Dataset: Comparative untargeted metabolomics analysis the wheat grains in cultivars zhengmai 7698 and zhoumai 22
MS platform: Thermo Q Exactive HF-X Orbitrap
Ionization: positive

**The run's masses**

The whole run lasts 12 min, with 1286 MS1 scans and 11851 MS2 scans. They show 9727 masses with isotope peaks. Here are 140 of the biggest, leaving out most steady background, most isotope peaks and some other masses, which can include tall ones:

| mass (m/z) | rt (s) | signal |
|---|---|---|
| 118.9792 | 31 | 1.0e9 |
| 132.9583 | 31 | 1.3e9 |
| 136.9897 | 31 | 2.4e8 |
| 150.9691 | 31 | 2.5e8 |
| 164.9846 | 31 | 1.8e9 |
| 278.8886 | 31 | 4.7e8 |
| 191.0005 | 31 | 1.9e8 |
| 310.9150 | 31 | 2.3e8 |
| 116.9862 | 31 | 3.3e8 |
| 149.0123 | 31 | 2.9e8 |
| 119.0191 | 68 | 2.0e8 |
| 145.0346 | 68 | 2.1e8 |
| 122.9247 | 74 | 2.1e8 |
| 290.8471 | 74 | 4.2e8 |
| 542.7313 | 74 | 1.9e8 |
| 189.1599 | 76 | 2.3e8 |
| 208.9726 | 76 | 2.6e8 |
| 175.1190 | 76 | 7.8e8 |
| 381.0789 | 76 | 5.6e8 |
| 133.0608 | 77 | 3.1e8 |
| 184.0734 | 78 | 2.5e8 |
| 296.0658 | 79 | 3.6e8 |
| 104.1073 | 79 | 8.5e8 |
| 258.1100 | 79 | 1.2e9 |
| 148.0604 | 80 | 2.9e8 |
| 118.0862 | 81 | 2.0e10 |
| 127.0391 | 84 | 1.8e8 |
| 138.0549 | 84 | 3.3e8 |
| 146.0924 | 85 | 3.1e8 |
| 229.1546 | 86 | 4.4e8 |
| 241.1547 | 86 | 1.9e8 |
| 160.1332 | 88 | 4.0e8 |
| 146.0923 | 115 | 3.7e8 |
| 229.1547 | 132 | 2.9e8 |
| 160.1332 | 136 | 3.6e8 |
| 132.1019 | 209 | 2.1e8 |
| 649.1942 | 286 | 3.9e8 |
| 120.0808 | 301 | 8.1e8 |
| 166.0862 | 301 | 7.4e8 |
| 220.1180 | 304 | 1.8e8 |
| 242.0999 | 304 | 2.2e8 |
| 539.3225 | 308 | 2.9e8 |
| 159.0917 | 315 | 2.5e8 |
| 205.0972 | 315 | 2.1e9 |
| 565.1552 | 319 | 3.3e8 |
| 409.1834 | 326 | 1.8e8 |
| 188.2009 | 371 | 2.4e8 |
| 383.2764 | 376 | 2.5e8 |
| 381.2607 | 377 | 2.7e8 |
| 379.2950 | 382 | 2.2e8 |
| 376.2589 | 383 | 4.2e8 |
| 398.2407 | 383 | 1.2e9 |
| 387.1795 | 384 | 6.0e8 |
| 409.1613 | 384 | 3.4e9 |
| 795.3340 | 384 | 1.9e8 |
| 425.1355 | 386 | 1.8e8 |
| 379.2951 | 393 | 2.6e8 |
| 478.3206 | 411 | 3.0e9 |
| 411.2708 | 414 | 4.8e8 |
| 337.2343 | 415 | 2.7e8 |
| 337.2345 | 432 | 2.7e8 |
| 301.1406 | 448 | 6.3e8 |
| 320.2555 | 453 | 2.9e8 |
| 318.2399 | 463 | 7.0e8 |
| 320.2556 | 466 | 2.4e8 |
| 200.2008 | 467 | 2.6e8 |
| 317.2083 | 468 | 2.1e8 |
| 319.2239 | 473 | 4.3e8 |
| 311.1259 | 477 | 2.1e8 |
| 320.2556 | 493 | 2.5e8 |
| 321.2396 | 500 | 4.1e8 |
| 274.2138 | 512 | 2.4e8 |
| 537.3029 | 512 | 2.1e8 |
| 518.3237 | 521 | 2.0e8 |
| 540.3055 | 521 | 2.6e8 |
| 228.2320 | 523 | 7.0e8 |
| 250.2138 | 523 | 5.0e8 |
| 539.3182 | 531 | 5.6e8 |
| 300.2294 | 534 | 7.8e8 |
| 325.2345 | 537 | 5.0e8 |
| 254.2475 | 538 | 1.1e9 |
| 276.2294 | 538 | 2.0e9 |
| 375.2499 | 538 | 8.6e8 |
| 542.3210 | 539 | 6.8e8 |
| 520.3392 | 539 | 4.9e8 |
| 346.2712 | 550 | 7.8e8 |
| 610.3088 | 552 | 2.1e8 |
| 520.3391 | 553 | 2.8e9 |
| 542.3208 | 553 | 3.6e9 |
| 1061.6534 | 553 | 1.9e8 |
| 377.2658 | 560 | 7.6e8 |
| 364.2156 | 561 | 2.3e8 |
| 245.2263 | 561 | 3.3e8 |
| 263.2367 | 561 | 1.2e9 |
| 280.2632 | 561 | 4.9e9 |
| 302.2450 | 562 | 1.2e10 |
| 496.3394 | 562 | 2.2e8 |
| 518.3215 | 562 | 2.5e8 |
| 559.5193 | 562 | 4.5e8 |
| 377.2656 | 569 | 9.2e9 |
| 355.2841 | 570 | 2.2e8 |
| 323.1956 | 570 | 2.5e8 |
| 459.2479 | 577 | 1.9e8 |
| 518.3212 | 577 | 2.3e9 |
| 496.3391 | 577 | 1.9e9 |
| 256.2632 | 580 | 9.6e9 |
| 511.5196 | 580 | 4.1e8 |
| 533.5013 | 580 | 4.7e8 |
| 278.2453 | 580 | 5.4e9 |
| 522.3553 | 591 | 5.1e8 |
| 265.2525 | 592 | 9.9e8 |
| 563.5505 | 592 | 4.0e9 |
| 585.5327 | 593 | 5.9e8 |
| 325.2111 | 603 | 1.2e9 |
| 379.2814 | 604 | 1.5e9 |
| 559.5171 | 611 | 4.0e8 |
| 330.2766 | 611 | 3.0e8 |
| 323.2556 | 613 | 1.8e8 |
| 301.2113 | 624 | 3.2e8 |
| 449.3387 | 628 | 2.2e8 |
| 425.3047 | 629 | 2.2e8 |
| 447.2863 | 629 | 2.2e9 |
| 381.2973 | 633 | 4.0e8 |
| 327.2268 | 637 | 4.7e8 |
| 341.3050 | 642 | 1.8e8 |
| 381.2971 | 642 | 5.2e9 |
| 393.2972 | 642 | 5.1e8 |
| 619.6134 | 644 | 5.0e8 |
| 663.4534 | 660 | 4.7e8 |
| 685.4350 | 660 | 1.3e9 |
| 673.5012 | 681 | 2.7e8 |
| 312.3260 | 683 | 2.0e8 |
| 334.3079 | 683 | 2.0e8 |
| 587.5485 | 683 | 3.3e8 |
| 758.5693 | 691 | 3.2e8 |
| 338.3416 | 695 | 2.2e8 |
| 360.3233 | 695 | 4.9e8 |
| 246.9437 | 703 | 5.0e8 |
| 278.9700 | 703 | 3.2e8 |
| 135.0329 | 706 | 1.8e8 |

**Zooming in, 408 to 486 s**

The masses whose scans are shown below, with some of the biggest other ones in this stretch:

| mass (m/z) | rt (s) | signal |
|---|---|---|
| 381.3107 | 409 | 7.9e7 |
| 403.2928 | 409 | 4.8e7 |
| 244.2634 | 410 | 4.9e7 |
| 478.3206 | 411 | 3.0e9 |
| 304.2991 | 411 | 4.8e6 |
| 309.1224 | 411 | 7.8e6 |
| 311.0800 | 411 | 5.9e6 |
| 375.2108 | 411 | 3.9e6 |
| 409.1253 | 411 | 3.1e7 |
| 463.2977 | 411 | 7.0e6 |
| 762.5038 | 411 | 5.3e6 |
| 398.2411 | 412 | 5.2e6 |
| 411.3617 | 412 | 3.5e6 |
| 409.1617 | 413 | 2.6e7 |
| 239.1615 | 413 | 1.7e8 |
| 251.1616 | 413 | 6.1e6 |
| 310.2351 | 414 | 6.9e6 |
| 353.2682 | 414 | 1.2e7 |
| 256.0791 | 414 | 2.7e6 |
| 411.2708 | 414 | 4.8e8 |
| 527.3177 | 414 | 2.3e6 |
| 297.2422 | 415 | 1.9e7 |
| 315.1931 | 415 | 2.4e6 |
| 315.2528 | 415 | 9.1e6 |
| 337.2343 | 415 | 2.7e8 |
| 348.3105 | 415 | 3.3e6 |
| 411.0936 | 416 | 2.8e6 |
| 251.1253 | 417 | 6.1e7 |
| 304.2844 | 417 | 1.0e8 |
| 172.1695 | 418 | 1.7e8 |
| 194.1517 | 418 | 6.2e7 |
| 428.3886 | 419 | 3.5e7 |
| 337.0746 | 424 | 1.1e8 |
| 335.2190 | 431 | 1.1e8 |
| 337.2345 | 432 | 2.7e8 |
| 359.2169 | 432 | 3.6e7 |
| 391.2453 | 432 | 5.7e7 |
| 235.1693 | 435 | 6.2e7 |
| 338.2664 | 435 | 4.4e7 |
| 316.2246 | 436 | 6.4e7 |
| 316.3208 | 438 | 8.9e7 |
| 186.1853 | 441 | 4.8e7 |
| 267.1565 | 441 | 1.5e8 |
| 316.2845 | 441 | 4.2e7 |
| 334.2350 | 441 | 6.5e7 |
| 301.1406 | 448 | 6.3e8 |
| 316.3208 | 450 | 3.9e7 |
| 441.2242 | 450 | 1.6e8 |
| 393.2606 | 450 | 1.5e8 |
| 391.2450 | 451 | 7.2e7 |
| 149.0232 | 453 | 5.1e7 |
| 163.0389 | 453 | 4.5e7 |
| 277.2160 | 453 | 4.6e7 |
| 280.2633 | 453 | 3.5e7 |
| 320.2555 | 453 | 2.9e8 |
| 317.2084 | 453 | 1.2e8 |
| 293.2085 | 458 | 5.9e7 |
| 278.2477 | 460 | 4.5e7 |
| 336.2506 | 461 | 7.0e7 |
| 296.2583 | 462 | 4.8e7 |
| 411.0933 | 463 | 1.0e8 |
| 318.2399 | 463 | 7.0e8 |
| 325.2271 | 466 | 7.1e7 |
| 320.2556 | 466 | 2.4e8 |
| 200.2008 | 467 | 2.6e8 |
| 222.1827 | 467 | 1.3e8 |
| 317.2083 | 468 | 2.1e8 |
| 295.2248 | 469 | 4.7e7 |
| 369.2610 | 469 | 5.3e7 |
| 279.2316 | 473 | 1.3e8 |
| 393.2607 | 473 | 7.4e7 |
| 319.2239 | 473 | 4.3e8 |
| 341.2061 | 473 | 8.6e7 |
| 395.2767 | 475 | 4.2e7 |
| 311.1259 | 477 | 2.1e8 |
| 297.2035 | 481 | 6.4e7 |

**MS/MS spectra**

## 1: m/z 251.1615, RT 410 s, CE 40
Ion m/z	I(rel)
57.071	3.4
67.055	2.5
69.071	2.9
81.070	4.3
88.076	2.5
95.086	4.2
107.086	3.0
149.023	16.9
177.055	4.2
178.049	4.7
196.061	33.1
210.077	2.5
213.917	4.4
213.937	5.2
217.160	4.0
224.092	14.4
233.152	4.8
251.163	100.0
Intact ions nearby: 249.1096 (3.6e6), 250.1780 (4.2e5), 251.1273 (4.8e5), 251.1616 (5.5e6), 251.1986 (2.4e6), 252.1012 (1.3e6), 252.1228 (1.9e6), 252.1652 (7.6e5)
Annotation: Mass differences fit H2O to 233.152. Low-mass fragments fit 95.086 C7H11+, 88.076 C4H10NO+, 81.070 C6H9+, 69.071 C5H9+, 67.055 C5H7+, 57.071 C4H9+. No confident formula. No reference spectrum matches.

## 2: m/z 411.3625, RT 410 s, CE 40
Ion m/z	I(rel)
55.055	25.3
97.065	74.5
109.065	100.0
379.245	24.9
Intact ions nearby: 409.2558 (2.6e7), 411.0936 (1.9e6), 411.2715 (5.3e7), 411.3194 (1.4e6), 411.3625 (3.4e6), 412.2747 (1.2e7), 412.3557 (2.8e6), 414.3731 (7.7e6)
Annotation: C29H47O+; most likely C29H46O as [M+H]+. No structure assigned. Confidence 0.77. The spectrum may be mixed.
Peaks: 109.065 C7H9O+; 97.065 C6H9O+; 55.055 C4H7+
Possible structures for C29H46O [M+H]+ (probability): Stigmasta-4,22-dien-3-one, CCC(C=CC(C)C1CCC2C3CCC4=CC(=O)CCC4(C)C3CCC12C)C(C)C: 0.37; not listed: 0.63

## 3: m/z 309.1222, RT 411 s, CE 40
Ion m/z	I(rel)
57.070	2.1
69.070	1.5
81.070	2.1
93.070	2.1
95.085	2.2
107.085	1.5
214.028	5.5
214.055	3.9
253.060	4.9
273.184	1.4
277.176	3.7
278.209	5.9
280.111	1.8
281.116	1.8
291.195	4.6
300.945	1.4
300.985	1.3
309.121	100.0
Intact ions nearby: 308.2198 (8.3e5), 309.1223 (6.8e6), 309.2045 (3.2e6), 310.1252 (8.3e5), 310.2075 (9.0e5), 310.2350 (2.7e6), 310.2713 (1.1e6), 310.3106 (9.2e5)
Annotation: Mass differences fit C4H8 to 253.060. Low-mass fragments fit 107.085 C8H11+, 95.085 C7H11+, 93.070 C7H9+, 81.070 C6H9+, 69.070 C5H9+, 57.070 C4H9+. No confident formula. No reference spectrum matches.

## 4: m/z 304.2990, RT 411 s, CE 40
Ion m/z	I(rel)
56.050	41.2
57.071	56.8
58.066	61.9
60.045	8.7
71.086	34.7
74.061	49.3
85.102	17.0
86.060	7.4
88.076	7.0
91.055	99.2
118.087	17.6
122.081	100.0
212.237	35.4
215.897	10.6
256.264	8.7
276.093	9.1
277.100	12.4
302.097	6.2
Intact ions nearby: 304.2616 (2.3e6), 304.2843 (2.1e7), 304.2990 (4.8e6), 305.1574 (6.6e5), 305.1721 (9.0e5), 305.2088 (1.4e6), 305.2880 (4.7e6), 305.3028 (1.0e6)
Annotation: Ion formula C21H38N+; adduct and structure open. Confidence 0.99. The spectrum may be mixed.
Peaks: 212.237 C14H30N+ (loss of C7H8); 91.055 C7H7+; 85.102 C6H13+; 71.086 C5H11+; 58.066 C3H8N+; 57.071 C4H9+; 56.050 C3H6N+

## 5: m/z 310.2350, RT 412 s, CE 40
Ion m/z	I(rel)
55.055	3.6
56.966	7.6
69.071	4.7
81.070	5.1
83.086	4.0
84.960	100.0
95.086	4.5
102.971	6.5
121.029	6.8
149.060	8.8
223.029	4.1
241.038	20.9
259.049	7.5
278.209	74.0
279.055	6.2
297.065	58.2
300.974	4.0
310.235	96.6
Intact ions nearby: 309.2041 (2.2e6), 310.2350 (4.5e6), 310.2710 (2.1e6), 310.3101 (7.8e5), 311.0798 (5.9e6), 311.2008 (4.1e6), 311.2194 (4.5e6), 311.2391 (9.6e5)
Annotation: Mass differences fit CH4O to 278.209. Low-mass fragments fit 81.070 C6H9+. No confident formula. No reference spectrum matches.

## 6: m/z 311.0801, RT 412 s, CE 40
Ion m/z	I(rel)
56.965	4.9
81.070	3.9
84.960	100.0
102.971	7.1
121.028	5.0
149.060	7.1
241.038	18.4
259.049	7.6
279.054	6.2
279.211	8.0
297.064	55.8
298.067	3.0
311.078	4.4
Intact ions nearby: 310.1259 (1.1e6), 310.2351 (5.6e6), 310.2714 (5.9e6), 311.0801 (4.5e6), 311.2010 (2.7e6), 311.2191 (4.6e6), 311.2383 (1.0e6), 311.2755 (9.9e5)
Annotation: Likely calcium adduct ion: CaC13H19O6+. Confidence 0.69. The spectrum may be mixed.

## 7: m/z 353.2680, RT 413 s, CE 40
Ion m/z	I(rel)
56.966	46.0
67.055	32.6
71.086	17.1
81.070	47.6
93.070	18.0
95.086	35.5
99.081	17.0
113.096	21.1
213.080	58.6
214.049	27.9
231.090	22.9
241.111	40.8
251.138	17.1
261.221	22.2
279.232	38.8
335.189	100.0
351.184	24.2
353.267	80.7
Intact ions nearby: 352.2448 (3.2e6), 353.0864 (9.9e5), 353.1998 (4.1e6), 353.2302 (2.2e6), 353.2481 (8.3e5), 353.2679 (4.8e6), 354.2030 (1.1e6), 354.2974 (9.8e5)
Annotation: Tentative composition C21H37O4+. This ion alone may not settle the call. The spectrum may be mixed.

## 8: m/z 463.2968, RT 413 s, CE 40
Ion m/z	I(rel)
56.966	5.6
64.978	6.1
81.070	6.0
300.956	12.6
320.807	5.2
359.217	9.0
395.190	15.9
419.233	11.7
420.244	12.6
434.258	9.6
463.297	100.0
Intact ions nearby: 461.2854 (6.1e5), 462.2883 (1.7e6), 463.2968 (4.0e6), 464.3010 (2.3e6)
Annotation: Ion formula C29H44KO2+; adduct and structure open. This ion alone may not settle the call.

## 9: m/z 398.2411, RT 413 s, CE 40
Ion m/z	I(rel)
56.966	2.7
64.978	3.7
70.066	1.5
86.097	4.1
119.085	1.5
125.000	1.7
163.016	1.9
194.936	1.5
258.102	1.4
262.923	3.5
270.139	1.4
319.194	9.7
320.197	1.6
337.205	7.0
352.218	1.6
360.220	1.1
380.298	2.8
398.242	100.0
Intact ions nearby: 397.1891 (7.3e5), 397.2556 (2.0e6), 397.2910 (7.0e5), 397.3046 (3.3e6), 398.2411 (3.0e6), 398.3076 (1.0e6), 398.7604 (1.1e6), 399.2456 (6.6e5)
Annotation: Tentative composition C21H33N3NaO3+. This ion alone may not settle the call. The spectrum may be mixed.

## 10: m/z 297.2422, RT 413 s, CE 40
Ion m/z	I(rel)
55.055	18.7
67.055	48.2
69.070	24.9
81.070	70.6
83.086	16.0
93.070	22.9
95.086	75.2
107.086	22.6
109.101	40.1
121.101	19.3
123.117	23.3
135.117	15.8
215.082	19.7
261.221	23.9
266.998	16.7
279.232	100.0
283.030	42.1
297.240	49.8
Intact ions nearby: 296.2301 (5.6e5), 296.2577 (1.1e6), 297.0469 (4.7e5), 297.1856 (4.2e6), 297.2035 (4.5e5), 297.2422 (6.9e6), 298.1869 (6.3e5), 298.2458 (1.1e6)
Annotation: Ion formula C18H33O3+; adduct and structure open. Confidence 1.00.
Peaks: 297.240 C18H33O3+ precursor; 279.232 C18H31O2+ (loss of H2O); 261.221 C18H29O+ (loss of 2 H2O); 135.117 C10H15+; 123.117 C9H15+; 121.101 C9H13+; 109.101 C8H13+; 107.086 C8H11+; 95.086 C7H11+; 93.070 C7H9+; 83.086 C6H11+; 81.070 C6H9+; 69.070 C5H9+; 67.055 C5H7+; 55.055 C4H7+

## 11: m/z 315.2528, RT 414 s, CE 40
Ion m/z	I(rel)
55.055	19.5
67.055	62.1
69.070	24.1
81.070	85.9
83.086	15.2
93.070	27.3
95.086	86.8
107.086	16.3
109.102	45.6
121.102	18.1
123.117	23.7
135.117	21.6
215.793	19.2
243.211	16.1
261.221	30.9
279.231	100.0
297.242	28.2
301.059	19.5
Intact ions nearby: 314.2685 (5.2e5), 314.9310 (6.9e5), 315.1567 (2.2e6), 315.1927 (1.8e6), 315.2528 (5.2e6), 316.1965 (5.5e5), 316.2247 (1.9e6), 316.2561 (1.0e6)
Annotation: Ion formula C18H35O4+; adduct and structure open. Confidence 1.00.
Peaks: 297.242 C18H33O3+ (loss of H2O); 261.221 C18H29O+ (loss of 3 H2O); 243.211 C18H27+; 135.117 C10H15+; 123.117 C9H15+; 121.102 C9H13+; 109.102 C8H13+; 107.086 C8H11+; 95.086 C7H11+; 93.070 C7H9+; 83.086 C6H11+; 81.070 C6H9+; 69.070 C5H9+; 67.055 C5H7+; 55.055 C4H7+

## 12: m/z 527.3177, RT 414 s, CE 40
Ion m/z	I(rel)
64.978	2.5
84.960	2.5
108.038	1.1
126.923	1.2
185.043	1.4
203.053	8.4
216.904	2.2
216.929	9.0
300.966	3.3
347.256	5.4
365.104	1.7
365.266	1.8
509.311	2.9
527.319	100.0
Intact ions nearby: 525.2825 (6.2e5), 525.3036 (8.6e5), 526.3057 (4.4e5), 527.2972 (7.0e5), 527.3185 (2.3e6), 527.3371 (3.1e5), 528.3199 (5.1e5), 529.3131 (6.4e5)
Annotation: Tentative composition C26H48NaO9+.

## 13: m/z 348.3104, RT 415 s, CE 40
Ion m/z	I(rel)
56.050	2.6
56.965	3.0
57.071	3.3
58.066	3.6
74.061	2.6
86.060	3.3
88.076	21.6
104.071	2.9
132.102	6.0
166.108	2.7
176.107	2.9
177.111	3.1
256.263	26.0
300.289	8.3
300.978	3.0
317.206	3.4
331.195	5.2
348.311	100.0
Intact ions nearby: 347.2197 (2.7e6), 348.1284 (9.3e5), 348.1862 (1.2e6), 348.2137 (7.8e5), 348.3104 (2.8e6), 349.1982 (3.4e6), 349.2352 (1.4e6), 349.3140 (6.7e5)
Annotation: Ion formula C19H42NO4+; adduct and structure open. Confidence 0.97.
Peaks: 348.311 C19H42NO4+ precursor; 256.263 C16H34NO+ (loss of C3H8O3); 166.108 C6H16NO4+; 132.102 C6H14NO2+; 104.071 C4H10NO2+; 88.076 C4H10NO+; 86.060 C4H8NO+; 74.061 C3H8NO+; 58.066 C3H8N+; 57.071 C4H9+; 56.050 C3H6N+

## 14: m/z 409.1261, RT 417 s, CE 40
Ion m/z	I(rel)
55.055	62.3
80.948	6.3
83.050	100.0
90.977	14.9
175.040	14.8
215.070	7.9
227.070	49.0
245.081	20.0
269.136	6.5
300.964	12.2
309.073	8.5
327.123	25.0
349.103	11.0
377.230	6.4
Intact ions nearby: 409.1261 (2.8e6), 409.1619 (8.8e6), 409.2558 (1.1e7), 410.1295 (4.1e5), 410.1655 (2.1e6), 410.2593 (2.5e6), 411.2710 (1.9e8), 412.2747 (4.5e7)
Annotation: C21H22NaO7+; most likely C21H22O7 as [M+Na]+. No structure assigned. Confidence 0.96. Likely class: Coumarins and derivatives. The spectrum may be mixed.
Peaks: 327.123 C19H19O5+ (loss of C2H3NaO2); 309.073 C16H14NaO5+; 245.081 C14H13O4+; 227.070 C14H11O3+; 215.070 C13H11O3+; 175.040 C10H7O3+; 83.050 C5H7O+; 55.055 C4H7+
Possible structures for C21H22O7 [M+Na]+ (probability): CC=C(C)C(=O)OC1C(OC(C)=O)c2c(ccc3ccc(=O)oc23)OC1(C)C: 0.27; Samidin, CC(=O)OC1c2c(ccc3ccc(=O)oc23)OC(C)(C)C1OC(=O)C=C(C)C: 0.22; CC=C(C)C(=O)OC1C(=O)Oc2c(ccc3c2C=CC(C)(C)O3)C1OC(C)=O: 0.05; Isosamidin, CC(=O)OC1C(OC(=O)C=C(C)C)c2c(ccc3ccc(=O)oc23)OC1(C)C: 0.04; not listed: 0.42

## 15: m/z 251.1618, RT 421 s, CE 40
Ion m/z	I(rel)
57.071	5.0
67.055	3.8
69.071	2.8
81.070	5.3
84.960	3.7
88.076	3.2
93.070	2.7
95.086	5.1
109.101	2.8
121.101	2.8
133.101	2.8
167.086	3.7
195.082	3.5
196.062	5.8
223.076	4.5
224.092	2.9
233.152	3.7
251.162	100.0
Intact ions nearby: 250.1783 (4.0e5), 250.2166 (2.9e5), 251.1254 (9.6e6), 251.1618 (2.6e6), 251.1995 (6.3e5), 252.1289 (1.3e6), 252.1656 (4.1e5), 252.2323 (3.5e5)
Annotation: Tentative composition C13H24NaO3+. This spectrum alone may not be enough to confirm it. Confidence 0.61. The spectrum may be mixed.
Peaks: 251.162 C13H24NaO3+ precursor; 233.152 C13H22NaO2+ (loss of H2O); 133.101 C10H13+; 121.101 C9H13+; 109.101 C8H13+; 95.086 C7H11+; 93.070 C7H9+; 81.070 C6H9+; 69.071 C5H9+; 67.055 C5H7+; 57.071 C4H9+

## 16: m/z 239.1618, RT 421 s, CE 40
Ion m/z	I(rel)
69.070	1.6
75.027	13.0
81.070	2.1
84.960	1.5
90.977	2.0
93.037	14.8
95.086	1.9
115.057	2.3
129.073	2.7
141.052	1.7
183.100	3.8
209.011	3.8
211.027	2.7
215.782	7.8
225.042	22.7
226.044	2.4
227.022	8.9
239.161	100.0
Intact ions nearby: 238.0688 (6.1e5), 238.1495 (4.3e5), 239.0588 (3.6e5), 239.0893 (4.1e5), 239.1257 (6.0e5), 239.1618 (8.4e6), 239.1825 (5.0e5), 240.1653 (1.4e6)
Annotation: Reads as siloxane background ion. This scan alone may not settle the call. Confidence 0.93.

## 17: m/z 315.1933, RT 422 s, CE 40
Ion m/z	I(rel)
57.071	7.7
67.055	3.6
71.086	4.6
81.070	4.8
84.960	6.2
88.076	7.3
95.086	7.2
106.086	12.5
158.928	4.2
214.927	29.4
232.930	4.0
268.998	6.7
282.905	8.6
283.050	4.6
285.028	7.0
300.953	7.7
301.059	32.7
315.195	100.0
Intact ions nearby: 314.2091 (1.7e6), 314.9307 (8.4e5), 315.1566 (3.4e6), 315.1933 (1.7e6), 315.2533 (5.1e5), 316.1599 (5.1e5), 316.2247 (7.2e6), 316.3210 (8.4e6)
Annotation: Ion formula C18H28NaO3+; adduct and structure open. This ion alone may not settle the call. The spectrum may be mixed.

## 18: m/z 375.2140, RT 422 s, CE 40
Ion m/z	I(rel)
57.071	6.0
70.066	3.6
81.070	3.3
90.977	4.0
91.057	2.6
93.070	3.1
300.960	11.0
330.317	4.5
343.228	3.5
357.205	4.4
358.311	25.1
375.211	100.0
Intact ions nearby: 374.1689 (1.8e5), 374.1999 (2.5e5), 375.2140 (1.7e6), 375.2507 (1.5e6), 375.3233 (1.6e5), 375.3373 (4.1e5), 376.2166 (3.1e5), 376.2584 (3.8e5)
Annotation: Low-mass fragments fit 93.070 C7H9+, 81.070 C6H9+, 70.066 C4H8N+, 57.071 C4H9+. No confident formula. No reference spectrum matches. The spectrum may be mixed.

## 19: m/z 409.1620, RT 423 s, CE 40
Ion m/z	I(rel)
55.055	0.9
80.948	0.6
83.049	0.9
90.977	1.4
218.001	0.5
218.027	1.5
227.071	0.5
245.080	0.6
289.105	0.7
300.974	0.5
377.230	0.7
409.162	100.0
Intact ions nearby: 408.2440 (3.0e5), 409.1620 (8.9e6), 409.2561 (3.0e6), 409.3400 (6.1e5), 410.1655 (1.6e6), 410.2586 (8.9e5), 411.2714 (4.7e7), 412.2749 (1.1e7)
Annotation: Tentative composition C22H26NaO6+. This scan alone may not settle the call.

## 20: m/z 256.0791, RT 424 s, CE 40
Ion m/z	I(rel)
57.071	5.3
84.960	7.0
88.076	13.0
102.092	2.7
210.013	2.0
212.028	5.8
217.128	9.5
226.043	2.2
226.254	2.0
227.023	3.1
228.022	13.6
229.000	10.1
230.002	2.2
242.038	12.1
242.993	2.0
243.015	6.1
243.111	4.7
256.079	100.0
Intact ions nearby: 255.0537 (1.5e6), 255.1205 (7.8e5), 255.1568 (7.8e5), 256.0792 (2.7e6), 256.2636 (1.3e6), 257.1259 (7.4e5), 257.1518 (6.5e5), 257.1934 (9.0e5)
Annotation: Low-mass fragments fit 102.092 C5H12NO+, 88.076 C4H10NO+. No confident formula. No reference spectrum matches.

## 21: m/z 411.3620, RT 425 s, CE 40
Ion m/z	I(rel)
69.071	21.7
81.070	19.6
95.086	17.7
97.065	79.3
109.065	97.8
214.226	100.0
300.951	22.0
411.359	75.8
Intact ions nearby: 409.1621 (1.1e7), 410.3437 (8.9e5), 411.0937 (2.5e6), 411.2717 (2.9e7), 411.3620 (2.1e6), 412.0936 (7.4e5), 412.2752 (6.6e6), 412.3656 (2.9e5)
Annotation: Tentative composition C29H47O+. Confidence 0.63. The spectrum may be mixed.
Peaks: 411.359 C29H47O+ precursor; 109.065 C7H9O+; 97.065 C6H9O+; 95.086 C7H11+; 81.070 C6H9+; 69.071 C5H9+
Possible structures for C29H46O [M+H]+ (probability): CCC(=CCC(C)C)C(C)C1CCC2C3CCC4=CC(=O)CCC4(C)C3CCC12C: 0.20; CC(C)=C(C)CCC(C)C1CCC2C3C(C)CC4=CC(=O)CCC4(C)C3CCC12C: 0.07; Stigmasta-4,22-dien-3-one, CCC(C=CC(C)C1CCC2C3CCC4=CC(=O)CCC4(C)C3CCC12C)C(C)C: 0.06; C=C(CCC(C)C1CCC2C3CCC4=CC(=O)CCC4(C)C3CCC12C)C(C)(C)C: 0.05; C=C(C)C(C)(C)CCC(C)C1CCC2C3CCC4=CC(=O)CCC4(C)C3CCC12C: 0.04; not listed: 0.58

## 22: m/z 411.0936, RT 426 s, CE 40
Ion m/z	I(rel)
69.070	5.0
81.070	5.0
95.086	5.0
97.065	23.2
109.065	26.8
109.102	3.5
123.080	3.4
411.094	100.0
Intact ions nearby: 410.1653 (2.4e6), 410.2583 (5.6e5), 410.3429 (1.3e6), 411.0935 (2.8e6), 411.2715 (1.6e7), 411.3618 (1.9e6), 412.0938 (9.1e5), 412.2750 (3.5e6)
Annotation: Low-mass fragments fit 109.102 C8H13+, 109.065 C7H9O+, 97.065 C6H9O+, 95.086 C7H11+, 81.070 C6H9+, 69.070 C5H9+. Formula candidates: C19H15N4O7+ 0.67; C18H19O11+ 0.21. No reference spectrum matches. The spectrum may be mixed.

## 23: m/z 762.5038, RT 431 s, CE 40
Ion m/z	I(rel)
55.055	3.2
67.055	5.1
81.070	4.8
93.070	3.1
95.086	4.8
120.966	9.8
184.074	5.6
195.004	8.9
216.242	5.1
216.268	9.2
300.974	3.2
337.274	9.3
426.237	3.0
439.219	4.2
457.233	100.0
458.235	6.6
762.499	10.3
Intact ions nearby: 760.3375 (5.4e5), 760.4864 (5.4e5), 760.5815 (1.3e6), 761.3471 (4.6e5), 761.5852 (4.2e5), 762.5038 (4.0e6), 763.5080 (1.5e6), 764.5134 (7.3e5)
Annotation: [M+Na]+ of C41H74NO8P; a weak lead is LNAPE 18:2/N-18:2, CCCCCC=CCC=CCCCCCCCC(=O)NCCOP(=O)(O)OCC(O)COC(=O)CCCCCCCC=CCC=CCCCCC or something close to it. Confidence 0.54.
Peaks: 762.499 C41H74NNaO8P+ precursor; 457.233 C21H39NaO7P+; 195.004 C3H9NaO6P+; 95.086 C7H11+; 81.070 C6H9+; 67.055 C5H7+

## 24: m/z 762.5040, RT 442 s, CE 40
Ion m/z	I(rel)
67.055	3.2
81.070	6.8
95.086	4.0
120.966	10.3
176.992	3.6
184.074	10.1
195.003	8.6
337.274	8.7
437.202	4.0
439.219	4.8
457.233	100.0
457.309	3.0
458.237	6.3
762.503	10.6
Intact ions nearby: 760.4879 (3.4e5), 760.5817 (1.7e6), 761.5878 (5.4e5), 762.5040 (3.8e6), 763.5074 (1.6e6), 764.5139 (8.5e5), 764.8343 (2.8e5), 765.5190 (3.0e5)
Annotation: [M+Na]+ of C41H74NO8P; a weak lead is LNAPE 18:2/N-18:2, CCCCCC=CCC=CCCCCCCCC(=O)NCCOP(=O)(O)OCC(O)COC(=O)CCCCCCCC=CCC=CCCCCC or something close to it. Confidence 0.54. Likely class: Glycerophospholipids.
Peaks: 762.503 C41H74NNaO8P+ precursor; 457.233 C21H39NaO7P+; 337.274 C21H37O3+; 195.003 C3H9NaO6P+; 81.070 C6H9+

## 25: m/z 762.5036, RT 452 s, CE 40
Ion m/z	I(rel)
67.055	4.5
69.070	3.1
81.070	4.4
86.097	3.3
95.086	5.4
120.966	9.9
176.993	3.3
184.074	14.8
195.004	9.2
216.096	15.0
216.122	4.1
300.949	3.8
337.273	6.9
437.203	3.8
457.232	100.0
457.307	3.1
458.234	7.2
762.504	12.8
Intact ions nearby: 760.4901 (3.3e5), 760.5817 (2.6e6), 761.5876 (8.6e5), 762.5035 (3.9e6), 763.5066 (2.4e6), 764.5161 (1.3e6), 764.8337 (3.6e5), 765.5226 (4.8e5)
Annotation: [M+Na]+ of C41H74NO8P; a weak lead is LNAPE 18:2/N-18:2, CCCCCC=CCC=CCCCCCCCC(=O)NCCOP(=O)(O)OCC(O)COC(=O)CCCCCCCC=CCC=CCCCCC or something close to it. Confidence 0.53. Likely class: Glycerophospholipids.
Peaks: 762.504 C41H74NNaO8P+ precursor; 457.232 C21H39NaO7P+; 337.273 C19H38NaO3+; 216.122 C8H19NNaO4+; 195.004 C3H9NaO6P+; 95.086 C7H11+; 81.070 C6H9+; 67.055 C5H7+

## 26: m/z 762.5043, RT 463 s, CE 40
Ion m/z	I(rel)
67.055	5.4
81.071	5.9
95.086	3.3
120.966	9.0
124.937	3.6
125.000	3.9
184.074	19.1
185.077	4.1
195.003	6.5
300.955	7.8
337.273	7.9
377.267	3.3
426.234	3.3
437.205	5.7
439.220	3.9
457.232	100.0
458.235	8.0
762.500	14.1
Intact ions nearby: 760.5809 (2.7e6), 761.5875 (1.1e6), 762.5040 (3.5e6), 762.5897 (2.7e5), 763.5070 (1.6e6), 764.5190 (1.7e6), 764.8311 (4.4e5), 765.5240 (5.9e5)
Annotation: Tentative composition C41H74NNaO8P+.

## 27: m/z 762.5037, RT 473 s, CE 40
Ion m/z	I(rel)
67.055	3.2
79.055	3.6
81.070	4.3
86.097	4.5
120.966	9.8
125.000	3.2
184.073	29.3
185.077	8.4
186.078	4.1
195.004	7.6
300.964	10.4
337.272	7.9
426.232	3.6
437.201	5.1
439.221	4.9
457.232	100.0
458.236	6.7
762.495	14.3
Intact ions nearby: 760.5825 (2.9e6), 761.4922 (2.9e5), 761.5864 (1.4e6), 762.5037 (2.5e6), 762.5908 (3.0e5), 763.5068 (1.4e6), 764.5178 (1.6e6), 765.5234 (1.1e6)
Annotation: Tentative composition C41H74NNaO8P+. Confidence 0.57.
Peaks: 457.232 C21H39NaO7P+; 337.272 C19H38NaO3+; 195.004 C3H9NaO6P+; 86.097 C5H12N+; 81.070 C6H9+

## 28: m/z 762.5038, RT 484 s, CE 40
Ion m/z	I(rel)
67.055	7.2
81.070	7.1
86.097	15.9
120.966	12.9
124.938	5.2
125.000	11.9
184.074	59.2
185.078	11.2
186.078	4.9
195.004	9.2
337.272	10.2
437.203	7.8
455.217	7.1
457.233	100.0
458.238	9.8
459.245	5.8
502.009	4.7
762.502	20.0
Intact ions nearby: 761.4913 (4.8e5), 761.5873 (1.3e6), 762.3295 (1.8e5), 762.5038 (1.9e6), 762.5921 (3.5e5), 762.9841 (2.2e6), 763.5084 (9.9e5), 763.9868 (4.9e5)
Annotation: Tentative composition C41H74NNaO8P+. Confidence 0.57. The spectrum may be mixed.
Peaks: 762.502 C41H74NNaO8P+ precursor; 457.233 C21H39NaO7P+; 455.217 C21H37NaO7P+; 337.272 C19H38NaO3+; 195.004 C3H9NaO6P+; 86.097 C5H12N+; 81.070 C6H9+; 67.055 C5H7+

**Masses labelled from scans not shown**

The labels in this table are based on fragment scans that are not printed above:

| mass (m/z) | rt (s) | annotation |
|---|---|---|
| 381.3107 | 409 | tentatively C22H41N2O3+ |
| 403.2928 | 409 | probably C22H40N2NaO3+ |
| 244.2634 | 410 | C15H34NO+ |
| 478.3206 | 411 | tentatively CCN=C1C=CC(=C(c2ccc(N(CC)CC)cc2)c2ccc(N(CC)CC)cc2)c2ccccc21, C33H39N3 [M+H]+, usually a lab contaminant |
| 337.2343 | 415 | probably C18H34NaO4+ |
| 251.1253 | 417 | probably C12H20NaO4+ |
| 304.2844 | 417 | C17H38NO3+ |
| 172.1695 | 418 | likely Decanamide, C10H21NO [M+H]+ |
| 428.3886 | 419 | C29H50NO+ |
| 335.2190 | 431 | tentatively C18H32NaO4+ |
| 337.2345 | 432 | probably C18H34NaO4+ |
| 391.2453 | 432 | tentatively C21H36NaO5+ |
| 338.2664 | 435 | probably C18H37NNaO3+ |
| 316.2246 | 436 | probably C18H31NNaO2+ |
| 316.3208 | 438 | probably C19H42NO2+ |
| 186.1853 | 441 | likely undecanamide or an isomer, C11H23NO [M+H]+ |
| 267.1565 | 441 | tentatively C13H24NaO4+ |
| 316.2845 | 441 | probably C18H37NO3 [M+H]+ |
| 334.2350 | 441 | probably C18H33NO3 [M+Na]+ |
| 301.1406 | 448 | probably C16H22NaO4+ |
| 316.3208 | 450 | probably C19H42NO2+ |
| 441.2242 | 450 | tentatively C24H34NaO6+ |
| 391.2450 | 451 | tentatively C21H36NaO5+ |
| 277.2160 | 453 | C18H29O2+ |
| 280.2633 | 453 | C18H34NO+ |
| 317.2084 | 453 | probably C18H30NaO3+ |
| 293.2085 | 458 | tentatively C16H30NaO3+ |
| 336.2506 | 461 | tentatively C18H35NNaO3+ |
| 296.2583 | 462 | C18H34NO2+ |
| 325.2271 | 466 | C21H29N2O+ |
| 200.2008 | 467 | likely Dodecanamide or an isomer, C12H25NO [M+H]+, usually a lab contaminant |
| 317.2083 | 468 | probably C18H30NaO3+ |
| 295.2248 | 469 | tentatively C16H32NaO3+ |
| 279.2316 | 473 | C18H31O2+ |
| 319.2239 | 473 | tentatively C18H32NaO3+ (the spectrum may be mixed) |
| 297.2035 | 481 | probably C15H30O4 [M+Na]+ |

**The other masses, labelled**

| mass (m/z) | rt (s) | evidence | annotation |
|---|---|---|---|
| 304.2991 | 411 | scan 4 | C21H38N+ (the spectrum may be mixed) |
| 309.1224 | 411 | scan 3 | unlabelled |
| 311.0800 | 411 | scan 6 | probably a calcium adduct ion |
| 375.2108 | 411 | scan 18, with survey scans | probably an isotope peak of 373.2110 |
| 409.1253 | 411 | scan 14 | probably C21H22O7 [M+Na]+ (the spectrum may be mixed) |
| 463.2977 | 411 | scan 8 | probably C29H44KO2+ |
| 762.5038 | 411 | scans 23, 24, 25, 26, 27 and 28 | tentatively LNAPE 18:2/N-18:2 or an isomer, C41H74NO8P [M+Na]+ |
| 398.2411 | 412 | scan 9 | tentatively C21H33N3NaO3+ (the spectrum may be mixed) |
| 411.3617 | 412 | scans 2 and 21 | probably C29H46O [M+H]+ (the spectrum may be mixed) |
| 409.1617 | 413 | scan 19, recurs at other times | tentatively C22H26NaO6+ (perhaps background, or a peak's tail) |
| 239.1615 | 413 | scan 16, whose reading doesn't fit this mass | unlabelled |
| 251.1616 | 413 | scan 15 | tentatively C13H24NaO3+ (the spectrum may be mixed) |
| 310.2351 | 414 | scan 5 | unlabelled |
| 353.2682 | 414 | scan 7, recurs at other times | tentatively C21H37O4+ (the spectrum may be mixed) (perhaps background, or a peak's tail) |
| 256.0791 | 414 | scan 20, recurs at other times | unlabelled (perhaps background, or a peak's tail) |
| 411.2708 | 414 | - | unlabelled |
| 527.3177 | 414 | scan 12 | tentatively C26H48NaO9+ |
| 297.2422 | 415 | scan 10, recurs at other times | C18H33O3+ (perhaps background, or a peak's tail) |
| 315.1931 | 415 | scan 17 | probably C18H28NaO3+ (the spectrum may be mixed) |
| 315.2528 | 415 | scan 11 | C18H35O4+ |
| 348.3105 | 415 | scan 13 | C19H42NO4+ |
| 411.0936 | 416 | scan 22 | unlabelled |
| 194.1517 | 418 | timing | probably [M+Na]+ of the molecule that gives 172.1695 (likely Decanamide) |
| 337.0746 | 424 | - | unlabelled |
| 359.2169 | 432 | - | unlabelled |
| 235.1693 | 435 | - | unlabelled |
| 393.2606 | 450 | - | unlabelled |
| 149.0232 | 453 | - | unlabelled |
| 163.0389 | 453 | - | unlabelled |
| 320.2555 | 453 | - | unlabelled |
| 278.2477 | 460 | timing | probably [M+H-H2O]+ of the molecule that gives 296.2583 (C18H33NO2) |
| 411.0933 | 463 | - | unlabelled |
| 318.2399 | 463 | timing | probably [M+Na]+ of the molecule that gives 296.2583 (C18H33NO2) |
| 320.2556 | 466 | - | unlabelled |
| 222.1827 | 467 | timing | probably [M+Na]+ of the molecule that gives 200.2008 (likely Dodecanamide or an isomer), usually a lab contaminant |
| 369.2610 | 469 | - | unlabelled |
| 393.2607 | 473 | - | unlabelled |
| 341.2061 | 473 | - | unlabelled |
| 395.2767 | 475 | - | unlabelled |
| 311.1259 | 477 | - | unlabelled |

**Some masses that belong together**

- At 418 s, 2 masses probably come from one molecule, likely Decanamide (C10H21NO): 172.1695 [M+H]+ and 194.1517 [M+Na]+.
- At 462 s, 3 masses probably come from one molecule, C18H33NO2: 296.2583 [M+H]+, 318.2399 [M+Na]+ and 278.2477 [M+H-H2O]+.
- At 467 s, 2 masses probably come from one molecule, likely Dodecanamide or an isomer (C12H25NO), usually a lab contaminant: 200.2008 [M+H]+ and 222.1827 [M+Na]+.